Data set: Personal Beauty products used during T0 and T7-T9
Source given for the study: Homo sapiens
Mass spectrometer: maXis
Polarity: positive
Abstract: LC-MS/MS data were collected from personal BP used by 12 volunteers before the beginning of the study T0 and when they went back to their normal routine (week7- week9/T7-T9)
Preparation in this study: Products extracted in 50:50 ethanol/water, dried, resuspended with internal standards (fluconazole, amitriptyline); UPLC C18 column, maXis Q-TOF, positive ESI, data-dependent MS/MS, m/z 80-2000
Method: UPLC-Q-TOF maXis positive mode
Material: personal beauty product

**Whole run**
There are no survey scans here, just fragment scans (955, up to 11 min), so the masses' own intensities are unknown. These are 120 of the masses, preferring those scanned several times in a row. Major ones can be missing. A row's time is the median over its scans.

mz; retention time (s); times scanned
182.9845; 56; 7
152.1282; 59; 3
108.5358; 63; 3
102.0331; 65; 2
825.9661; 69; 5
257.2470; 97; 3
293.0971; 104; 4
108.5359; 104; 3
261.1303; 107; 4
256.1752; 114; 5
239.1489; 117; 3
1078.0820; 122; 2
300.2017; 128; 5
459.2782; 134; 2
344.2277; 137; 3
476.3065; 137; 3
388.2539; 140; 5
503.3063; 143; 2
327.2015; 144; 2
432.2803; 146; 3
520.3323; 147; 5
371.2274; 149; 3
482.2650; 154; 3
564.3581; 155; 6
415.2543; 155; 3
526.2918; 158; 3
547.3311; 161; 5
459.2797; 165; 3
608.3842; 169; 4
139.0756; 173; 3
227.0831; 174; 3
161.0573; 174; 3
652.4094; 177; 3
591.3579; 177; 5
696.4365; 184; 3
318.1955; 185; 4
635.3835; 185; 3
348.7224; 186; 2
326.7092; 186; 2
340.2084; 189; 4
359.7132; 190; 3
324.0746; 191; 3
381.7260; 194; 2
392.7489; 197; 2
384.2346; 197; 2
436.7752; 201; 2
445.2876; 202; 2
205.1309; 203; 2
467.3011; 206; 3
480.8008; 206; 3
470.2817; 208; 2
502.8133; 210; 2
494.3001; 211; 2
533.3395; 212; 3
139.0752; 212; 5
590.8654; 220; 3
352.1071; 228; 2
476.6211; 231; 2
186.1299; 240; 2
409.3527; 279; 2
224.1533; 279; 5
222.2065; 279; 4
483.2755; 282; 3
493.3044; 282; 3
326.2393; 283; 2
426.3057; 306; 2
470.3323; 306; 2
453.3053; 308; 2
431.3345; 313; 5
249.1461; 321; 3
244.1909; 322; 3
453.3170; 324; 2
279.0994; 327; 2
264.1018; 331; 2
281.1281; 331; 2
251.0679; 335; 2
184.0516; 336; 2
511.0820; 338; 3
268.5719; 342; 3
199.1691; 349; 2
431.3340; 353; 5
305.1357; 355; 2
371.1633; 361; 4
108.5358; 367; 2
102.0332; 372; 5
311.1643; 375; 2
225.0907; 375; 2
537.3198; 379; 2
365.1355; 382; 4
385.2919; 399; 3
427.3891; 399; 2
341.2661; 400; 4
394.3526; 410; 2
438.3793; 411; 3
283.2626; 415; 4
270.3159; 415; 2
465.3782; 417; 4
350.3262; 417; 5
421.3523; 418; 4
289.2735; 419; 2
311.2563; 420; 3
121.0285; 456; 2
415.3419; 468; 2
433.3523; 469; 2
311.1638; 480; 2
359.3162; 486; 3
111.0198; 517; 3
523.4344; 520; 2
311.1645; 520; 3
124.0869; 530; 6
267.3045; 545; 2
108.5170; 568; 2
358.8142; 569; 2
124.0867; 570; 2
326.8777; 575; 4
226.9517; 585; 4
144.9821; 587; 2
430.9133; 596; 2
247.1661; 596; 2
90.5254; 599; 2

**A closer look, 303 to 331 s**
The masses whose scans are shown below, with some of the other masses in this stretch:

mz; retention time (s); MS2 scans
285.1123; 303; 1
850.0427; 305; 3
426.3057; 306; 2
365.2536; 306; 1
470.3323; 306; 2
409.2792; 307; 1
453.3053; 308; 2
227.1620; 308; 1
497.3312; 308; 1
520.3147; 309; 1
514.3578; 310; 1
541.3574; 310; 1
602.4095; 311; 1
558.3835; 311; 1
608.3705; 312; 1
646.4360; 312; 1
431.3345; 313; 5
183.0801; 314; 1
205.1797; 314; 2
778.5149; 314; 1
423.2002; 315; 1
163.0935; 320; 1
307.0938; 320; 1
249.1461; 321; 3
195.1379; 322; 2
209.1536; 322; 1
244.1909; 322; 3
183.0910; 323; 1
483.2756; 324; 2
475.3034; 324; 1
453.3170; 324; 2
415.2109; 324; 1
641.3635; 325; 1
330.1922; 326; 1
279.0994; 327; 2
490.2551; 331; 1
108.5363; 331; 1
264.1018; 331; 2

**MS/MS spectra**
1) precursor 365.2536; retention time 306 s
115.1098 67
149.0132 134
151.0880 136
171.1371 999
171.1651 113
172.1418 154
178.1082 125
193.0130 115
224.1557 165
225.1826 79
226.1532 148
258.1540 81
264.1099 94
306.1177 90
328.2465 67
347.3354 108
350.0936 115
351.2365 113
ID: Best ion formula, uncertain: C18H37O7+. This ion alone may not settle the call.

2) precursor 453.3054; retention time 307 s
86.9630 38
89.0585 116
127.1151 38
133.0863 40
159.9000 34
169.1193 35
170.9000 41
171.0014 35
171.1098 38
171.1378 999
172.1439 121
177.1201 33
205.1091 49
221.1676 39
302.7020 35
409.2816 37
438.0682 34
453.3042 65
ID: Ion formula C22H45O9+; adduct and structure open. This ion alone may not settle the call. Estimated probability 0.98.
Peak assignments:
- m/z 89.0585 C4H9O2+
- m/z 133.0863 C6H13O3+
- m/z 171.1378 C10H19O2+
- m/z 453.3042 precursor

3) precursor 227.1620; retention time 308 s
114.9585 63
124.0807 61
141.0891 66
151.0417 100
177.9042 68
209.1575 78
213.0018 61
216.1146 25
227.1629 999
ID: Best ion formula, uncertain: C11H24NaO3+. This ion alone may not settle the call.

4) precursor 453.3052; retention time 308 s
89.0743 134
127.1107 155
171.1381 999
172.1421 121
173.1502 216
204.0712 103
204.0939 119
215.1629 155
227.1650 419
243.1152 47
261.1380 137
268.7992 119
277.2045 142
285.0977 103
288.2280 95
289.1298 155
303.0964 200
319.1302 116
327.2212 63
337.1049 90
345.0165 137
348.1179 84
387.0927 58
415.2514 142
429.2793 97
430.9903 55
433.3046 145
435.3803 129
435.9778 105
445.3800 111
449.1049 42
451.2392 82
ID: Ion formula C22H45O9+; adduct and structure open. This ion alone may not settle the call. Some main peaks are unassigned, so the spectrum may be mixed.

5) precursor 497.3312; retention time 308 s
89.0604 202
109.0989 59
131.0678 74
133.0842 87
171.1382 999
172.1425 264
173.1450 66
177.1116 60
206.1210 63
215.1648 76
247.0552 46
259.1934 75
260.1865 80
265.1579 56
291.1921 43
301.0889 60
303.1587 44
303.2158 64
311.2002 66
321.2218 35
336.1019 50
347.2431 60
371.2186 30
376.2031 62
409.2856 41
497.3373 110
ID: Best ion formula, uncertain: C24H49O10+. Estimated probability 0.54.
Peak assignments:
- m/z 89.0604 C4H9O2+
- m/z 171.1382 C10H19O2+
- m/z 177.1116 C8H17O4+
- m/z 215.1648 C12H23O3+
- m/z 265.1579 C19H21O+
- m/z 303.2158 C16H31O5+
- m/z 347.2431 C18H35O6+
- m/z 497.3373 precursor

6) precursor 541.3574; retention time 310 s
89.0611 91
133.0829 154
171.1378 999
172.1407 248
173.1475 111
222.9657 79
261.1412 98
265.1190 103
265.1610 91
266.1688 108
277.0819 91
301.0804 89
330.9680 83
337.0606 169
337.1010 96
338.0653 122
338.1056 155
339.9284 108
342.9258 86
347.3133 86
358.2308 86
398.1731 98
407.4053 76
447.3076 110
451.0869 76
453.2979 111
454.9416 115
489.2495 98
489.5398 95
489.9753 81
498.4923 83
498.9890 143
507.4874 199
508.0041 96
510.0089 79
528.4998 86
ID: Ion formula C26H53O11+; adduct and structure open. This scan alone may not settle the call. Some main peaks are unassigned, so the spectrum may be mixed.

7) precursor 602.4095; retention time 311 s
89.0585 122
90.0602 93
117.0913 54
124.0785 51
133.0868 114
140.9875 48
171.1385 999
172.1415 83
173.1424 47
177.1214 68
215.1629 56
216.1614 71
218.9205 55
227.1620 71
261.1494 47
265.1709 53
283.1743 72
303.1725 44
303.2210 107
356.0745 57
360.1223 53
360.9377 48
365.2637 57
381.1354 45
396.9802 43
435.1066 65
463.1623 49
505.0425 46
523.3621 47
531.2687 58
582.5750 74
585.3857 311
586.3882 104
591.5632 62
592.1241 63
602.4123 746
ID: Precursor loses NH3 to 585.3857. Fragments with one fitting formula: 89.0585 C4H9O2+.

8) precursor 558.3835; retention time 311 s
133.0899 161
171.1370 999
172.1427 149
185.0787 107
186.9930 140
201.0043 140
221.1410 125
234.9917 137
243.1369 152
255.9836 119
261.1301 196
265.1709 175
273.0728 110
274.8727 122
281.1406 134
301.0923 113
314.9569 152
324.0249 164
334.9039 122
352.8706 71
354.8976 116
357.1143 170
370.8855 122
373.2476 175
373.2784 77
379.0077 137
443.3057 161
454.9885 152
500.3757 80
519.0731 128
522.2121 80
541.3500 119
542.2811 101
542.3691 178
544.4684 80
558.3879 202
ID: Ion formula C26H56NO11+; adduct and structure open. This scan alone may not settle the call. Some main peaks are unassigned, so the spectrum may be mixed.

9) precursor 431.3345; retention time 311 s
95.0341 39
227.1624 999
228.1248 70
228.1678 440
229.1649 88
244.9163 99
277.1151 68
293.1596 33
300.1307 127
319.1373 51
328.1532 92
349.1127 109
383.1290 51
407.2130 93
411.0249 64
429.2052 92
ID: A weak lead: MG O-8:0, C11H24O3, [2M+Na]+. This ion alone may not settle the call. Estimated probability 0.57.

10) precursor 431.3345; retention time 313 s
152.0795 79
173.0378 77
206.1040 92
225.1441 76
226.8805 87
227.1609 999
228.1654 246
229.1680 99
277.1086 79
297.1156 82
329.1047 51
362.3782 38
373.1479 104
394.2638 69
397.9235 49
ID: A weak lead: MG O-8:0, C11H24O3, [2M+Na]+. This ion alone may not settle the call. Estimated probability 0.57.
Peak assignments:
- m/z 227.1609 C11H24NaO3+

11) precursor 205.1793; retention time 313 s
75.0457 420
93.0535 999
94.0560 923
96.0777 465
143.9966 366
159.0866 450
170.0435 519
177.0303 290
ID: Elutes with scan 9, and together they fit one molecule, C11H24O3, as [2M+Na]+ there and [M+H]+ here. A weak lead: MG O-8:0, C11H24O3, [M+H]+. Some main peaks are unassigned, so the spectrum may be mixed.

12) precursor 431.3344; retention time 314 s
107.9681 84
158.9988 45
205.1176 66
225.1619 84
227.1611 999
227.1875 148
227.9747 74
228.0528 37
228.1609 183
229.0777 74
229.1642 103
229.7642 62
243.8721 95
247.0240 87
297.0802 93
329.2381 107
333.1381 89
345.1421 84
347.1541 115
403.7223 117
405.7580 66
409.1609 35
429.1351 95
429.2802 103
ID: A weak lead: MG O-8:0, C11H24O3, [2M+Na]+. This ion alone may not settle the call. Estimated probability 0.57.
Peak assignments:
- m/z 227.1611 C11H24NaO3+

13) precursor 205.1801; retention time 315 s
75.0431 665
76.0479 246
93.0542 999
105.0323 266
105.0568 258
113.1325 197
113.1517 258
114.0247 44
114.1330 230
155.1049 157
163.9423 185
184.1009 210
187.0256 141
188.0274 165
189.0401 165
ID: Comes out with scan 9, and together they fit one molecule, C11H24O3, as [2M+Na]+ there and [M+H]+ here. A weak lead: MG O-8:0, C11H24O3, [M+H]+.

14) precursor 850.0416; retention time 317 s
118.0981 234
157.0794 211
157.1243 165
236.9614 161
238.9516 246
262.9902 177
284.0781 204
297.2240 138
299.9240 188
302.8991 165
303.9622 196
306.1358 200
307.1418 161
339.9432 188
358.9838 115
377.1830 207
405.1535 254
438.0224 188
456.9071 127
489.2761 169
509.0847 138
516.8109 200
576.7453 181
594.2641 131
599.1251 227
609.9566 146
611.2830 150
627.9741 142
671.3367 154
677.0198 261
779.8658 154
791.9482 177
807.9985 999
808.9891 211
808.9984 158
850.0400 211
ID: Precursor loses C3H6 to 807.9985. Fragments with one fitting formula: 118.0981 C4H12N3O+.

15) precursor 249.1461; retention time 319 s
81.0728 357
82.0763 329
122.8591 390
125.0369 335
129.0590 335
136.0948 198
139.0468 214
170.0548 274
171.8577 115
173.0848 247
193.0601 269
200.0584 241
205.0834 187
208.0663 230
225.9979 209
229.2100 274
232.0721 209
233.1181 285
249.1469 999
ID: Ion formula C13H22NaO3+; adduct and structure open. This ion alone may not settle the call. Some main peaks are unassigned, so the spectrum may be mixed.

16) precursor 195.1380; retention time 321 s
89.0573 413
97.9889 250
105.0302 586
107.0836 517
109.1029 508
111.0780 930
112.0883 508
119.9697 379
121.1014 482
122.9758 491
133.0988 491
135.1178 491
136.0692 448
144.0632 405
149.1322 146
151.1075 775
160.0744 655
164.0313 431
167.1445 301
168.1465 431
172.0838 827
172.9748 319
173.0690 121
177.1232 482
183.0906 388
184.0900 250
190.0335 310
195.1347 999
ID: Precursor loses CH2O2 to 149.1322, C2H4O2 to 135.1178. Fragments with one fitting formula: 149.1322 C11H17+, 135.1178 C10H15+, 121.1014 C9H13+.

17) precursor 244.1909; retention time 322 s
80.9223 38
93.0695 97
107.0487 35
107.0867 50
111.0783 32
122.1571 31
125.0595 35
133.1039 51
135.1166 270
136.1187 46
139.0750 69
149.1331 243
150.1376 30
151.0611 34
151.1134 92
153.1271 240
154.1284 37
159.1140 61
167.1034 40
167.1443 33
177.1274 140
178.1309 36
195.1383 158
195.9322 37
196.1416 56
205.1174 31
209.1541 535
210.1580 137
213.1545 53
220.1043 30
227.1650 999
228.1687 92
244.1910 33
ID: Likely Methyl dihydrojasmonate, CCCCCC1C(=O)CCC1CC(=O)OC or a close isomer (C13H22O3, [M+NH4]+). Estimated probability 0.88.
Ranked candidates for C13H22O3 [M+NH4]+:
- 0.36 Methyl dihydrojasmonate, CCCCCC1C(=O)CCC1CC(=O)OC
- 0.04 methyl 2-(3-oxo-1-pentylcyclopentyl)acetate, CCCCCC1(CC(=O)OC)CCC(=O)C1
- 0.03 methyl 2-(5-tert-butyl-2-oxocyclohexyl)acetate, COC(=O)CC1CC(C(C)(C)C)CCC1=O
- 0.03 methyl (3S)-3-[(1S)-2-oxocyclopentyl]heptanoate, CCCCC(CC(=O)OC)C1CCCC1=O
- 0.54 something else
Peak assignments:
- m/z 93.0695 C7H9+
- m/z 107.0867 C8H11+
- m/z 135.1166 C10H15+
- m/z 149.1331 C11H17+
- m/z 153.1271 C10H17O+ loss of C3H9NO2
- m/z 177.1274 C12H17O+
- m/z 195.1383 C12H19O2+
- m/z 209.1541 C13H21O2+ loss of H2O + NH3
- m/z 227.1650 C13H23O3+ loss of NH3
- m/z 244.1910 precursor

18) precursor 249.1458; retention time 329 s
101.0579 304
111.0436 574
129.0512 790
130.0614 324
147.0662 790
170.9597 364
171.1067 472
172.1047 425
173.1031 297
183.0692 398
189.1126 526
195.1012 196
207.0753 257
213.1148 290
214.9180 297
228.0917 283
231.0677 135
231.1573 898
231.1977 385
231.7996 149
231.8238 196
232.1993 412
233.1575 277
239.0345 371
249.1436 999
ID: Comes out with scan 17, and the two masses fit one molecule, C13H22O3, as [M+NH4]+ there and [M+Na]+ here. That would make the ion C13H22NaO3+.

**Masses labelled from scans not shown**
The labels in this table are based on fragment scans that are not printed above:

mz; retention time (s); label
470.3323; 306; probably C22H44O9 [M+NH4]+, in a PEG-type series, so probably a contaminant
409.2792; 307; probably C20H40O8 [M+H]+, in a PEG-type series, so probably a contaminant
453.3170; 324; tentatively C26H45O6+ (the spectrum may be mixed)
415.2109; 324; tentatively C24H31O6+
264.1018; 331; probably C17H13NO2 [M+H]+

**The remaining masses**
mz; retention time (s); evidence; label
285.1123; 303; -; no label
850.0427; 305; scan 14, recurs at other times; no label (perhaps background, or a peak's tail)
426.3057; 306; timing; probably [M+NH4]+ of the molecule that gives 409.2792 (C20H40O8), in a PEG-type series, so probably a contaminant
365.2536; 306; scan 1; tentatively C18H37O7+, in a PEG-type series, so probably a contaminant
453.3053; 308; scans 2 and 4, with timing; probably [M+H]+ of the molecule that gives 470.3323 (C22H44O9), in a PEG-type series, so probably a contaminant
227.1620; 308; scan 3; tentatively C11H24NaO3+
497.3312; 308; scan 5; tentatively C24H49O10+, in a PEG-type series, so probably a contaminant
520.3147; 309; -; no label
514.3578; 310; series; probably a PEG-type polymer or detergent, one of a series with steps of C2H4O
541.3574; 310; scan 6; probably C26H53O11+ (the spectrum may be mixed), in a PEG-type series, so probably a contaminant
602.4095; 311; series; probably a PEG-type polymer or detergent, one of a series with steps of C2H4O
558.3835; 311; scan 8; probably C26H56NO11+ (the spectrum may be mixed), in a PEG-type series, so probably a contaminant
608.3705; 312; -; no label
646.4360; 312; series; probably a PEG-type polymer or detergent, one of a series with steps of C2H4O
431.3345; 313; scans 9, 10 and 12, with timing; probably [2M+Na]+ of the molecule that gives 205.1797 (tentatively MG O-8:0)
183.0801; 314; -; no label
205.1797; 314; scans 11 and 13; tentatively MG O-8:0, C11H24O3 [M+H]+ (the spectrum may be mixed)
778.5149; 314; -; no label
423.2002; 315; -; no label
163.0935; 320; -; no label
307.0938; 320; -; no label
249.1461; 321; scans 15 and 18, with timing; probably [M+Na]+ of the molecule that gives 244.1909 (likely Methyl dihydrojasmonate or an isomer)
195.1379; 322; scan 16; no label
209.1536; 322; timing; probably [M+H-H2O]+ of the molecule that gives 244.1909 (likely Methyl dihydrojasmonate or an isomer)
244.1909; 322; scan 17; likely Methyl dihydrojasmonate or an isomer, C13H22O3 [M+NH4]+
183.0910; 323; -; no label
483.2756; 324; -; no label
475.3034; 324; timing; probably [2M+Na]+ of the molecule that gives 244.1909 (likely Methyl dihydrojasmonate or an isomer)
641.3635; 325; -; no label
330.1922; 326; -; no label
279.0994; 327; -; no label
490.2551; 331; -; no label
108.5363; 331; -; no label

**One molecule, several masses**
- At 306 s, 2 masses probably come from one molecule, C22H44O9, in a PEG-type series, so probably a contaminant: 470.3323 [M+NH4]+ and 453.3053 [M+H]+.
- At 307 s, 2 masses probably come from one molecule, C20H40O8, in a PEG-type series, so probably a contaminant: 409.2792 [M+H]+ and 426.3057 [M+NH4]+.
- At 314 s, 2 masses probably come from one molecule, tentatively MG O-8:0 (C11H24O3): 205.1797 [M+H]+ and 431.3345 [2M+Na]+.
- At 322 s, 4 masses probably come from one molecule, likely Methyl dihydrojasmonate or an isomer (C13H22O3): 244.1909 [M+NH4]+, 249.1461 [M+Na]+, 209.1536 [M+H-H2O]+ and 475.3034 [2M+Na]+.